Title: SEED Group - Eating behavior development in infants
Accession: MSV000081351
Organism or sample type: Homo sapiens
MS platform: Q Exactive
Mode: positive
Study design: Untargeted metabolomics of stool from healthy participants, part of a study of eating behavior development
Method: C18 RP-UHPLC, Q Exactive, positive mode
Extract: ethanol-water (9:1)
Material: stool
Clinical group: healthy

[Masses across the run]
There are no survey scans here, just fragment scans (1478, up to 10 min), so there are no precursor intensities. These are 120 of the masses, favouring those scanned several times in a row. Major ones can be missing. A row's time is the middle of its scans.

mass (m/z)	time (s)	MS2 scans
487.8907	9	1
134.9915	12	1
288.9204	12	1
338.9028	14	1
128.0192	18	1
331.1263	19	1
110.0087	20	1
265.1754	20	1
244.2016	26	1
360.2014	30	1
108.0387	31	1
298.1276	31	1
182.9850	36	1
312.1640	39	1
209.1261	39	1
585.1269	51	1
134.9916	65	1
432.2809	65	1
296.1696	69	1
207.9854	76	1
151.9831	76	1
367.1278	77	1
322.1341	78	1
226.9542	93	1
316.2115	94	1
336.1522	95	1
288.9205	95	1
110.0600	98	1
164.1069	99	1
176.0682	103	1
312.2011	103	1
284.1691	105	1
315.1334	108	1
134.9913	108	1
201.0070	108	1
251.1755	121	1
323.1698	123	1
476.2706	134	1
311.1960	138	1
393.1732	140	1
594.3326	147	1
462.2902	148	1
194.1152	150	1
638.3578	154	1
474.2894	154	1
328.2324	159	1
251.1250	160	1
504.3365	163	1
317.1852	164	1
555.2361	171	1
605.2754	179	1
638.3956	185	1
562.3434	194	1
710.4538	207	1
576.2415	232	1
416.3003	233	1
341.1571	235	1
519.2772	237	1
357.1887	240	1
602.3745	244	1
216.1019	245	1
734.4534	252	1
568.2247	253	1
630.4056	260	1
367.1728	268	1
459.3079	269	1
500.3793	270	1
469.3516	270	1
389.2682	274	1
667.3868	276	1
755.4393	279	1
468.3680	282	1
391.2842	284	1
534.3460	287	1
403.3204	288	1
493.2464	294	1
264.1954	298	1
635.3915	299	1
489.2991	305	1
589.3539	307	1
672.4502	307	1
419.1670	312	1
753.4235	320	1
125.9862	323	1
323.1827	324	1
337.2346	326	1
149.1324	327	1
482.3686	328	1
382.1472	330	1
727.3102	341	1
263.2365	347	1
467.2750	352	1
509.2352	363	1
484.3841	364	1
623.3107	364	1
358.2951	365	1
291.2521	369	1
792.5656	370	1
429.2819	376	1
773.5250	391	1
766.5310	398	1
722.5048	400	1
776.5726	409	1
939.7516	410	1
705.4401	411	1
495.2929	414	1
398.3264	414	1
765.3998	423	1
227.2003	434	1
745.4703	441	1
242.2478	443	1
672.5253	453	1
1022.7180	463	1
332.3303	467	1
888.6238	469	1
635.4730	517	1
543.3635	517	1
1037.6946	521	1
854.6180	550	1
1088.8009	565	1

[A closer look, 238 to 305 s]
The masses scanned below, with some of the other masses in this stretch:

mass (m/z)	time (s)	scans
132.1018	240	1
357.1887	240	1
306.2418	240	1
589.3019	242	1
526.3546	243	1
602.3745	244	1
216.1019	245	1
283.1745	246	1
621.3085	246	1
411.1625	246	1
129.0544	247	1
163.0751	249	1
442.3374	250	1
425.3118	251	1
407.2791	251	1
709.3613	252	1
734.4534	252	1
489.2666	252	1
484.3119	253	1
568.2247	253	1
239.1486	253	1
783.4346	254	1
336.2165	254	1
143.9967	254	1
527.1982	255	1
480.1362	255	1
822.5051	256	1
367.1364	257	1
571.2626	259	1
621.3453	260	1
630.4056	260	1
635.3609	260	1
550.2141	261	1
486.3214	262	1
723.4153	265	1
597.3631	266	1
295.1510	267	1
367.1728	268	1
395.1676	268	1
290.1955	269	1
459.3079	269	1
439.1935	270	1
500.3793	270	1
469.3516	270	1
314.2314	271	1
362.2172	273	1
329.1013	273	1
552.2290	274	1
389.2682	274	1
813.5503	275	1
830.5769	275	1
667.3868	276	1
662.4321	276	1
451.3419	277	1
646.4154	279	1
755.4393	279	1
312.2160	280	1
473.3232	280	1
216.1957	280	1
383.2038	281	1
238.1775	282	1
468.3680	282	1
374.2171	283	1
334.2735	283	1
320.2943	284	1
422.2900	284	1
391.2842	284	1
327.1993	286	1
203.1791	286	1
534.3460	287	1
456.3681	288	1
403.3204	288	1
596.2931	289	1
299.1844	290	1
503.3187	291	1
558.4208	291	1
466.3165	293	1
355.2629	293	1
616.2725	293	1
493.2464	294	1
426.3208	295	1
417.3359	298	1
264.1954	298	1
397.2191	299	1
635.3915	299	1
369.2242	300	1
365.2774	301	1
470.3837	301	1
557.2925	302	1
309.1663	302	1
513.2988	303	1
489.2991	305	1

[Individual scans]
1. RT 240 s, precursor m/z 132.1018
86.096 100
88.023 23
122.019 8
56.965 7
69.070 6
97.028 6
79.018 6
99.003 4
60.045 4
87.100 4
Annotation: [M+H]+ of C6H13NO2; a weak lead is Leucine, CC(C)CC(N)C(=O)O or something close to it.
Peak formulas, by exact mass: 86.096: C5H12N+; 69.070: C5H9+

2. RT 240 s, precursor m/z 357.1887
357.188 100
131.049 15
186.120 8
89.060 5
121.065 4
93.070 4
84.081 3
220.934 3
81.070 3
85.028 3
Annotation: Fragments with one fitting formula: 121.065 C8H9O+, 93.070 C7H9+, 89.060 C4H9O2+, 85.028 C4H5O2+, 84.081 C5H10N+, 81.070 C6H9+. Possible markers: 89.060 (polyethylene glycol unit), 84.081 (lysine or pipecolate immonium). No confident formula. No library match.

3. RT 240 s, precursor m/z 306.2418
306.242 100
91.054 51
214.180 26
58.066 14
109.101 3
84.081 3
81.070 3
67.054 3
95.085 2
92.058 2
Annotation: Likely formula C19H32NO2 ([M]+, ion C19H32NO2+).
Peak formulas, by exact mass: 306.242: C19H32NO2+ precursor; 214.180: C12H24NO2+; 109.101: C8H13+; 91.054: C7H7+; 84.081: C5H10N+; 81.070: C6H9+; 67.054: C5H7+; 58.066: C3H8N+
Chance of each structure for C19H32NO2 [M]+: C[N+](C)(CCCCCCCCCC(=O)O)Cc1ccccc1 (in silico), p=21%; none of these, p=79%

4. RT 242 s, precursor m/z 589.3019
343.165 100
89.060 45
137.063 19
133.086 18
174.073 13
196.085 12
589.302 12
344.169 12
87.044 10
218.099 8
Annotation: Ion formula probably C33H41N4O6+. Class: Tetrapyrroles and derivatives. A better scan would help confirm this.
Peak formulas, by exact mass: 589.302: C33H41N4O6+ precursor; 343.165: C19H23N2O4+; 87.044: C4H7O2+

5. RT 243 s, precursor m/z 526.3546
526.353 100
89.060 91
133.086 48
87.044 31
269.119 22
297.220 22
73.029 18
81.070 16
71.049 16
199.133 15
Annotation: Fragments with one fitting formula: 89.060 C4H9O2+, 87.044 C4H7O2+, 81.070 C6H9+, 73.029 C3H5O2+, 71.049 C4H7O+. Possible markers: 89.060 (polyethylene glycol unit). No confident formula. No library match.

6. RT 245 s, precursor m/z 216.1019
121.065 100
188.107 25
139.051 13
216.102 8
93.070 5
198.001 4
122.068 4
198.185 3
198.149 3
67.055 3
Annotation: The ion is C13H14NO2+.
Peak formulas, by exact mass: 216.102: C13H14NO2+ precursor; 188.107: C12H14NO+; 121.065: C8H9O+; 93.070: C7H9+

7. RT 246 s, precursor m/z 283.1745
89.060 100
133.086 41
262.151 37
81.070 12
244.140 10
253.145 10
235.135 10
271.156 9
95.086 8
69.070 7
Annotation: [M+H]+ of C12H26O7; best candidate, uncertain: Hexaethylene glycol, OCCOCCOCCOCCOCCOCCO.
Peak formulas, by exact mass: 95.086: C7H11+; 89.060: C4H9O2+; 81.070: C6H9+; 69.070: C5H9+
Chance of each structure for C12H26O7 [M+H]+: Hexaethylene glycol, OCCOCCOCCOCCOCCOCCO, p=58%; none of these, p=42%

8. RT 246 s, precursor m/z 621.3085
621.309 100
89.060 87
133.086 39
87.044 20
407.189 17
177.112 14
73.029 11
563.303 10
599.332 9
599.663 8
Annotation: Likely formula C27H50O14 ([M+Na]+, ion C27H50NaO14+). This ion alone may not settle the call.
Peak formulas, by exact mass: 621.309: C27H50NaO14+ precursor; 563.303: C25H48NaO12+; 177.112: C8H17O4+; 89.060: C4H9O2+; 87.044: C4H7O2+; 73.029: C3H5O2+

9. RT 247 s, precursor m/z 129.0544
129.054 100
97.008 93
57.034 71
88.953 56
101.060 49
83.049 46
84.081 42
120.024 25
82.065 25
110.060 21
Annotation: Neutral losses: CO to 101.060, CH2O2 to 83.049. Fragments with one fitting formula: 101.060 C5H9O2+, 83.049 C5H7O+, 57.034 C3H5O+. No confident formula. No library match.

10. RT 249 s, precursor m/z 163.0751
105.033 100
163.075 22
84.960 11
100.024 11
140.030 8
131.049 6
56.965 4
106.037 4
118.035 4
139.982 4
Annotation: Likely formula C10H10O2 ([M+H]+, ion C10H11O2+).
Peak formulas, by exact mass: 163.075: C10H11O2+ precursor; 131.049: C9H7O+; 105.033: C7H5O+
Chance of each structure: Benzoylacetone, CC(=O)CC(=O)c1ccccc1 as [M+H]+, p=17%; Allyl benzoate, C=CCOC(=O)c1ccccc1 as [M+H]+, p=5%; CC(C)C(=O)c1ccc(O)c(O)c1 as [M+H-H2O]+, p=3%; none of these, p=75%

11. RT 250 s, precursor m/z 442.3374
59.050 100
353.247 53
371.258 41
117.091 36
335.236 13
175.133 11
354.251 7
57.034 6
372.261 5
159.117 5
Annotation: [M+NH4]+ of C21H44O8; best candidate, uncertain: PPG (7), CC(O)COC(C)COC(C)COC(C)COC(C)COC(C)COC(C)CO. This ion alone may not settle the call.
Peak formulas, by exact mass: 175.133: C9H19O3+; 159.117: C12H15+; 117.091: C6H13O2+; 59.050: C3H7O+; 57.034: C3H5O+

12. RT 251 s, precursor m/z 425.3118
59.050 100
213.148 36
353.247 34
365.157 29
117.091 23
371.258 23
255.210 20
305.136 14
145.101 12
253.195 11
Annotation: Appears at about the same time as scan 11, and together they fit one molecule, C21H44O8, as [M+NH4]+ there and [M+H]+ here. PPG (7), CC(O)COC(C)COC(C)COC(C)COC(C)COC(C)COC(C)CO; C21H44O8, [M+H]+. No standard was run. A better scan would help confirm this.
Peak formulas, by exact mass: 213.148: C12H21O3+; 145.101: C11H13+; 117.091: C6H13O2+; 59.050: C3H7O+
Chance of each structure for C21H44O8 [M+H]+: PPG (7), CC(O)COC(C)COC(C)COC(C)COC(C)COC(C)COC(C)CO, p=91%; none of these, p=9%

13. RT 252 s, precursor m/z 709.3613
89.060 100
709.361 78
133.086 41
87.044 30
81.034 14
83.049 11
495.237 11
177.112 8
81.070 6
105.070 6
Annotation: Likely formula C31H58O16 ([M+Na]+, ion C31H58NaO16+). Class: Carboxylic acids and derivatives. This ion alone may not settle the call.
Peak formulas, by exact mass: 709.361: C31H58NaO16+ precursor; 177.112: C8H17O4+; 105.070: C8H9+; 89.060: C4H9O2+; 87.044: C4H7O2+; 83.049: C5H7O+; 81.070: C6H9+; 81.034: C5H5O+

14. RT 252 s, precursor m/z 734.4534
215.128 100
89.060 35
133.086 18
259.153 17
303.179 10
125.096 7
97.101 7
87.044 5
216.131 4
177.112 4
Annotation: Likely formula C33H64O16 ([M+NH4]+, ion C33H68NO16+).
Peak formulas, by exact mass: 303.179: C15H27O6+; 259.153: C13H23O5+; 215.128: C11H19O4+; 177.112: C8H17O4+; 125.096: C8H13O+; 97.101: C7H13+; 89.060: C4H9O2+; 87.044: C4H7O2+

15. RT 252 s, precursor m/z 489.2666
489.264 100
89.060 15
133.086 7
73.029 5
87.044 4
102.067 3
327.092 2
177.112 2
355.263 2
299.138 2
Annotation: Ion formula probably C22H42NaO10+. This ion alone may not settle the call.
Peak formulas, by exact mass: 489.264: C22H42NaO10+ precursor; 177.112: C8H17O4+; 89.060: C4H9O2+; 87.044: C4H7O2+; 73.029: C3H5O2+

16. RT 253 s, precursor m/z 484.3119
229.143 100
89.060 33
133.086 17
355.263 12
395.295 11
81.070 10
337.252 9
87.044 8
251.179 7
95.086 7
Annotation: Likely formula C22H42O10 ([M+NH4]+, ion C22H46NO10+).
Peak formulas, by exact mass: 251.179: C19H23+; 229.143: C12H21O4+; 95.086: C7H11+; 89.060: C4H9O2+; 87.044: C4H7O2+; 81.070: C6H9+
Chance of each structure for C22H42O10 [M+NH4]+: bis[2-[2-(2-hydroxyethoxy)ethoxy]ethyl] decanedioate, O=C(CCCCCCCCC(=O)OCCOCCOCCO)OCCOCCOCCO, p=12%; O=C(O)CCCCCCCCC(=O)OCCOCCOCCOCCOCCOCCO (in silico), p=6%; none of these, p=82%

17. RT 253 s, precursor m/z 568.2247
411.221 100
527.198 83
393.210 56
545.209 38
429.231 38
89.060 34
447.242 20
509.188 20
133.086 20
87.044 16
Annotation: Fragments with one fitting formula: 89.060 C4H9O2+, 87.044 C4H7O2+. Possible markers: 89.060 (polyethylene glycol unit). No confident formula. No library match.

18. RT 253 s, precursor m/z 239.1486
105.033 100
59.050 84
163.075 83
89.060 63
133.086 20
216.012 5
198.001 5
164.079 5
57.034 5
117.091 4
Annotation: [M+H]+ of C10H22O6; best candidate, uncertain: pentaethylene glycol, OCCOCCOCCOCCOCCO.
Peak formulas, by exact mass: 105.033: C7H5O+; 89.060: C4H9O2+; 59.050: C3H7O+; 57.034: C3H5O+
Chance of each structure for C10H22O6 [M+H]+: pentaethylene glycol, OCCOCCOCCOCCOCCO, p=53%; none of these, p=47%

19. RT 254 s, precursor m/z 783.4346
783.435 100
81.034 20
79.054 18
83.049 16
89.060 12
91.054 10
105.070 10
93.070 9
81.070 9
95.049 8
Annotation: Likely formula C35H68O17 ([M+Na]+, ion C35H68NaO17+). This ion alone may not settle the call.
Peak formulas, by exact mass: 783.435: C35H68NaO17+ precursor; 105.070: C8H9+; 95.049: C6H7O+; 93.070: C7H9+; 91.054: C7H7+; 89.060: C4H9O2+; 83.049: C5H7O+; 81.070: C6H9+; 81.034: C5H5O+; 79.054: C6H7+

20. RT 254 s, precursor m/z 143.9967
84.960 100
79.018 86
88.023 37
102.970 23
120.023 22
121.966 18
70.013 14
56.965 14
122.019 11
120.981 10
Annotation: Reads as inorganic or metal-containing ion. A better scan would help confirm this.

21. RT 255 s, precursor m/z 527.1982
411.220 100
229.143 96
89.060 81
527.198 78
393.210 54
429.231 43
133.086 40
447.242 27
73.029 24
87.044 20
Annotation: Neutral losses: SO3 to 447.242. Fragments with one fitting formula: 89.060 C4H9O2+, 87.044 C4H7O2+, 73.029 C3H5O2+. Possible markers: 89.060 (polyethylene glycol unit). No confident formula. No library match.

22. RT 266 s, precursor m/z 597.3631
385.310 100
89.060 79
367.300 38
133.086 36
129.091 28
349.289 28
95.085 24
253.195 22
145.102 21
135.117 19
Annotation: The ion is C32H53O10+. Class: Steroids and steroid derivatives.
Peak formulas, by exact mass: 385.310: C26H41O2+; 367.300: C26H39O+; 253.195: C19H25+; 145.102: C11H13+; 135.117: C10H15+; 129.091: C7H13O2+; 95.085: C7H11+; 89.060: C4H9O2+

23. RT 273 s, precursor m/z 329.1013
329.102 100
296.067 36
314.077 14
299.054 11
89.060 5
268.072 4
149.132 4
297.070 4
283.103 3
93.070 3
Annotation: Likely formula C18H16O6 ([M+H]+, ion C18H17O6+).
Peak formulas, by exact mass: 329.102: C18H17O6+ precursor; 314.077: C17H14O6+•; 299.054: C16H11O6+; 296.067: C17H12O5+•; 268.072: C16H12O4+•; 93.070: C7H9+; 89.060: C4H9O2+

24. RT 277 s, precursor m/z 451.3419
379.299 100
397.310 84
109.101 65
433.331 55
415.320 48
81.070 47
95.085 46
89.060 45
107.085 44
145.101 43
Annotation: Likely formula C27H46O5 ([M+H]+, ion C27H47O5+).
Peak formulas, by exact mass: 433.331: C27H45O4+; 415.320: C27H43O3+; 397.310: C27H41O2+; 379.299: C27H39O+; 145.101: C11H13+; 109.101: C8H13+; 107.085: C8H11+; 95.085: C7H11+; 81.070: C6H9+

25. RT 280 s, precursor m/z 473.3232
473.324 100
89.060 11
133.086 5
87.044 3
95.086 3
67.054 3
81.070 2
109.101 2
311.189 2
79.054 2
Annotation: Appears at about the same time as scan 24, and together they fit one molecule, C27H46O5, as [M+H]+ there and [M+Na]+ here. So this ion is probably C27H46NaO5+.
Peak formulas, by exact mass: 473.324: C27H46NaO5+ precursor; 109.101: C8H13+; 95.086: C7H11+; 87.044: C4H7O2+; 81.070: C6H9+; 79.054: C6H7+; 67.054: C5H7+

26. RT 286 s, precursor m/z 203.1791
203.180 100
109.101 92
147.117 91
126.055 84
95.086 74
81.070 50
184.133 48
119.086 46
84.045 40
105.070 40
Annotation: The ion is C15H23+.
Peak formulas, by exact mass: 203.180: C15H23+ precursor; 147.117: C11H15+; 119.086: C9H11+; 109.101: C8H13+; 105.070: C8H9+; 95.086: C7H11+; 81.070: C6H9+

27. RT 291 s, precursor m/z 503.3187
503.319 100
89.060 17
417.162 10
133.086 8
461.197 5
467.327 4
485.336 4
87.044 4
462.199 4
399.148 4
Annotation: Likely formula C24H48O9 ([M+Na]+, ion C24H48NaO9+). This ion alone may not settle the call.
Peak formulas, by exact mass: 503.319: C24H48NaO9+ precursor; 89.060: C4H9O2+; 87.044: C4H7O2+

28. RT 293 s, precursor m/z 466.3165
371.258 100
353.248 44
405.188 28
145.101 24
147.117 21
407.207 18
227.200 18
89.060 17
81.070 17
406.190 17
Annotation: Likely formula C26H40O6 ([M+NH4]+, ion C26H44NO6+).
Peak formulas, by exact mass: 371.258: C24H35O3+; 353.248: C24H33O2+; 227.200: C14H27O2+; 147.117: C11H15+; 145.101: C11H13+; 81.070: C6H9+

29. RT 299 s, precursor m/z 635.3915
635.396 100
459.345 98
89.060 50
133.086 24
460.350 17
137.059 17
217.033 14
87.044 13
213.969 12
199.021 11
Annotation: Fragments with one fitting formula: 89.060 C4H9O2+, 87.044 C4H7O2+. Possible markers: 89.060 (polyethylene glycol unit). No confident formula. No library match.

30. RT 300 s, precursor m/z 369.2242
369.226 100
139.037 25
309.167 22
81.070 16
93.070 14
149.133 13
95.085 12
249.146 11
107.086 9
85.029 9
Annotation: Fragments with one fitting formula: 149.133 C11H17+, 107.086 C8H11+, 95.085 C7H11+, 93.070 C7H9+, 85.029 C4H5O2+, 81.070 C6H9+. Formula candidates: C18H34NaO6+ 0.09. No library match.

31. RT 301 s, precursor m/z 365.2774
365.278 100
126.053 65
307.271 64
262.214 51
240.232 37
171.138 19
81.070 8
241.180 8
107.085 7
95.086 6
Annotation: Likely Lauramidopropyl betaine, CCCCCCCCCCCC(=O)NCCC[N+](C)(C)CC(=O)[O-] or a close isomer (C19H38N2O3, [M+Na]+). Class: Carboxylic acids and derivatives.
Peak formulas, by exact mass: 365.278: C19H38N2NaO3+ precursor; 307.271: C17H36N2NaO+; 262.214: C15H29NNaO+; 241.180: C14H25O3+; 240.232: C15H30NO+; 171.138: C10H19O2+; 126.053: C4H9NNaO2+; 107.085: C8H11+; 95.086: C7H11+; 81.070: C6H9+

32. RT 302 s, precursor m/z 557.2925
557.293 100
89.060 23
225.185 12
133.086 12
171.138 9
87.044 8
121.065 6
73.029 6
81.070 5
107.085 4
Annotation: Fragments with one fitting formula: 171.138 C10H19O2+, 121.065 C8H9O+, 107.085 C8H11+, 89.060 C4H9O2+, 87.044 C4H7O2+, 81.070 C6H9+, 73.029 C3H5O2+. Possible markers: 89.060 (polyethylene glycol unit). No confident formula. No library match.

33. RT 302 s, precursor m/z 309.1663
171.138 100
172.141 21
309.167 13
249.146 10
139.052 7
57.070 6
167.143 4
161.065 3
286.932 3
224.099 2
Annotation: Ion formula probably C15H26NaO5+. This ion alone may not settle the call.
Peak formulas, by exact mass: 309.167: C15H26NaO5+ precursor; 249.146: C13H22NaO3+; 171.138: C10H19O2+; 57.070: C4H9+

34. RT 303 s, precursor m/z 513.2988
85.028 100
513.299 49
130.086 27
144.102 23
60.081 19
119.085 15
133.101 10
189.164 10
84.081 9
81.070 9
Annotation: Formula candidates: C26H45N2O6S+ 0.55. If C26H45N2O6S+: fragment formulas: 189.164 C14H21+, 144.102 C7H14NO2+, 130.086 C6H12NO2+, 119.085 C9H11+, 85.028 C4H5O2+, 84.081 C5H10N+, 81.070 C6H9+, 60.081 C3H10N+. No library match.

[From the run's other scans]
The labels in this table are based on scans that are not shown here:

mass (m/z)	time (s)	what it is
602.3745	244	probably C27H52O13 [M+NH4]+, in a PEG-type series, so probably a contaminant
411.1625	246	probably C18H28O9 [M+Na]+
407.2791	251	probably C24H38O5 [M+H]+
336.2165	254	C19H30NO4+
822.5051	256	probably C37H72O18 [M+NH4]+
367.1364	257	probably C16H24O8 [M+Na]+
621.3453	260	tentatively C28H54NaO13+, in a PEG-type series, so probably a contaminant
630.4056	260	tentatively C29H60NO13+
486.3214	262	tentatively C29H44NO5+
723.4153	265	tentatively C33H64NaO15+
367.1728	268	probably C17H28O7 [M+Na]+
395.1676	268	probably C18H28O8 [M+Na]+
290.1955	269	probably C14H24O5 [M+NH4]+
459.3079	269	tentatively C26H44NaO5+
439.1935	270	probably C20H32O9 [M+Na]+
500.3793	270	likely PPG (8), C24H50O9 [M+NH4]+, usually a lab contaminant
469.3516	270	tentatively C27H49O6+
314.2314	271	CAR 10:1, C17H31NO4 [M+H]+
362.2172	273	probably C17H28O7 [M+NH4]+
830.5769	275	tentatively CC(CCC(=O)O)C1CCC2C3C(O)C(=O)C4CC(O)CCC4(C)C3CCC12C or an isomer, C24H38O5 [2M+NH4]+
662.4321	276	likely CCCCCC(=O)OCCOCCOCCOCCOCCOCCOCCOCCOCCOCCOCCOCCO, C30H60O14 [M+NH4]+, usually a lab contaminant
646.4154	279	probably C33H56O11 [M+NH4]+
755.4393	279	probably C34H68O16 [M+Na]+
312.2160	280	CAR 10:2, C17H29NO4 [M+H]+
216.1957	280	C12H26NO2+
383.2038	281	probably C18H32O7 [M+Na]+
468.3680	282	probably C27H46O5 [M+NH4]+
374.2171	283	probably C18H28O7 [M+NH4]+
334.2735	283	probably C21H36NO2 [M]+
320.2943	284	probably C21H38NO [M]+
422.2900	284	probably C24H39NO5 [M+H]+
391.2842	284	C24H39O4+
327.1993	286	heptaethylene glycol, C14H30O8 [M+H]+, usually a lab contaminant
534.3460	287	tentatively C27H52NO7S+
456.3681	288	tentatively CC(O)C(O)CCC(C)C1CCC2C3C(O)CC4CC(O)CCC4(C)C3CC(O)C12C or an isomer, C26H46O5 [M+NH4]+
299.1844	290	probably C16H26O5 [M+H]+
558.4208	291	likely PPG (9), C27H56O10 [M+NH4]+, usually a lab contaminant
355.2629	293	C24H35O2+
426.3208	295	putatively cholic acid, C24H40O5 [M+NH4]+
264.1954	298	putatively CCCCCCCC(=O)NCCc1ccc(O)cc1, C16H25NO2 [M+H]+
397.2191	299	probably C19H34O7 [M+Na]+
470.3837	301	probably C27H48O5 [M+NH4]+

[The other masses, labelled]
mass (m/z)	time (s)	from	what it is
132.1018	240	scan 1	tentatively Leucine or an isomer, C6H13NO2 [M+H]+
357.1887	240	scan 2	no label
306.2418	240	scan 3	probably C19H32NO2 [M]+
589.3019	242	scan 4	tentatively C33H41N4O6+
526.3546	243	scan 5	no label
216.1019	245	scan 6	C13H14NO2+
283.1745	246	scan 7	tentatively Hexaethylene glycol, C12H26O7 [M+H]+, usually a lab contaminant
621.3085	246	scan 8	probably C27H50O14 [M+Na]+
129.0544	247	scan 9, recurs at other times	no label (perhaps background, or a peak's tail)
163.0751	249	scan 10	probably C10H10O2 [M+H]+
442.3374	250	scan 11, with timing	probably [M+NH4]+ of the molecule that gives 425.3118 (likely PPG (7)), usually a lab contaminant
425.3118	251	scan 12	likely PPG (7), C21H44O8 [M+H]+, usually a lab contaminant
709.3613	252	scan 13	probably C31H58O16 [M+Na]+
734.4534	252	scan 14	probably C33H64O16 [M+NH4]+, in a PEG-type series, so probably a contaminant
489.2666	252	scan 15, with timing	probably [M+Na]+ of the molecule that gives 484.3119 (C22H42O10)
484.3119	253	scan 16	probably C22H42O10 [M+NH4]+
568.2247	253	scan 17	no label
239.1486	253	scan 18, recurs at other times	tentatively pentaethylene glycol, C10H22O6 [M+H]+, usually a lab contaminant (perhaps background, or a peak's tail)
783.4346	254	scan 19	probably C35H68O17 [M+Na]+
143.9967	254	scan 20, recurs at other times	probably an inorganic or metal-containing ion (perhaps background, or a peak's tail)
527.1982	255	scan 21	no label
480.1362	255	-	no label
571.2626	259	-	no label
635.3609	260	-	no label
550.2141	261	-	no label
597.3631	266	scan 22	C32H53O10+
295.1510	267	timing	probably [M+Na]+ of the molecule that gives 290.1955 (C14H24O5)
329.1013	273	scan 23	probably C18H16O6 [M+H]+
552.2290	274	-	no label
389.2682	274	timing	probably [M+H-H2O]+ of the molecule that gives 830.5769 (C24H38O5)
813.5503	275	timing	probably [2M+H]+ of the molecule that gives 830.5769 (C24H38O5)
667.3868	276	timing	probably [M+Na]+ of the molecule that gives 662.4321 (C30H60O14), usually a lab contaminant
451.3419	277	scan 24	probably C27H46O5 [M+H]+
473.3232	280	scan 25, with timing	probably [M+Na]+ of the molecule that gives 451.3419 (C27H46O5)
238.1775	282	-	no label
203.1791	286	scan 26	C15H23+
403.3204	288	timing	probably [M+H-2H2O]+ of the molecule that gives 456.3681 (C26H46O5)
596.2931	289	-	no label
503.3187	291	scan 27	probably C24H48O9 [M+Na]+
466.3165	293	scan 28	probably C26H40O6 [M+NH4]+
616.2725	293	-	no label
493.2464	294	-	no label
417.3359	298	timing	probably [M+H-2H2O]+ of the molecule that gives 470.3837 (C27H48O5)
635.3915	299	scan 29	no label
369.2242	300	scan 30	no label
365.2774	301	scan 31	likely Lauramidopropyl betaine or an isomer, C19H38N2O3 [M+Na]+, usually a lab contaminant
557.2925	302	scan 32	no label
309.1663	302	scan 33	tentatively C15H26NaO5+
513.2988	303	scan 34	no label
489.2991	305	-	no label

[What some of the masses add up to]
- At 251 s, 2 masses probably come from one molecule, likely PPG (7) (C21H44O8), usually a lab contaminant: 425.3118 [M+H]+ and 442.3374 [M+NH4]+.
- At 253 s, 2 masses probably come from one molecule, C22H42O10: 484.3119 [M+NH4]+ and 489.2666 [M+Na]+.
- At 269 s, 2 masses probably come from one molecule, C14H24O5: 290.1955 [M+NH4]+ and 295.1510 [M+Na]+.
- At 275 s, 3 masses probably come from one molecule, tentatively CC(CCC(=O)O)C1CCC2C3C(O)C(=O)C4CC(O)CCC4(C)C3CCC12C or an isomer (C24H38O5): 830.5769 [2M+NH4]+, 389.2682 [M+H-H2O]+ and 813.5503 [2M+H]+.
- At 276 s, 2 masses probably come from one molecule, likely CCCCCC(=O)OCCOCCOCCOCCOCCOCCOCCOCCOCCOCCOCCOCCO (C30H60O14), usually a lab contaminant: 662.4321 [M+NH4]+ and 667.3868 [M+Na]+.
- At 277 s, 2 masses probably come from one molecule, C27H46O5: 451.3419 [M+H]+ and 473.3232 [M+Na]+.
- At 288 s, 2 masses probably come from one molecule, tentatively CC(O)C(O)CCC(C)C1CCC2C3C(O)CC4CC(O)CCC4(C)C3CC(O)C12C or an isomer (C26H46O5): 456.3681 [M+NH4]+ and 403.3204 [M+H-2H2O]+.
- At 301 s, 2 masses probably come from one molecule, C27H48O5: 470.3837 [M+NH4]+ and 417.3359 [M+H-2H2O]+.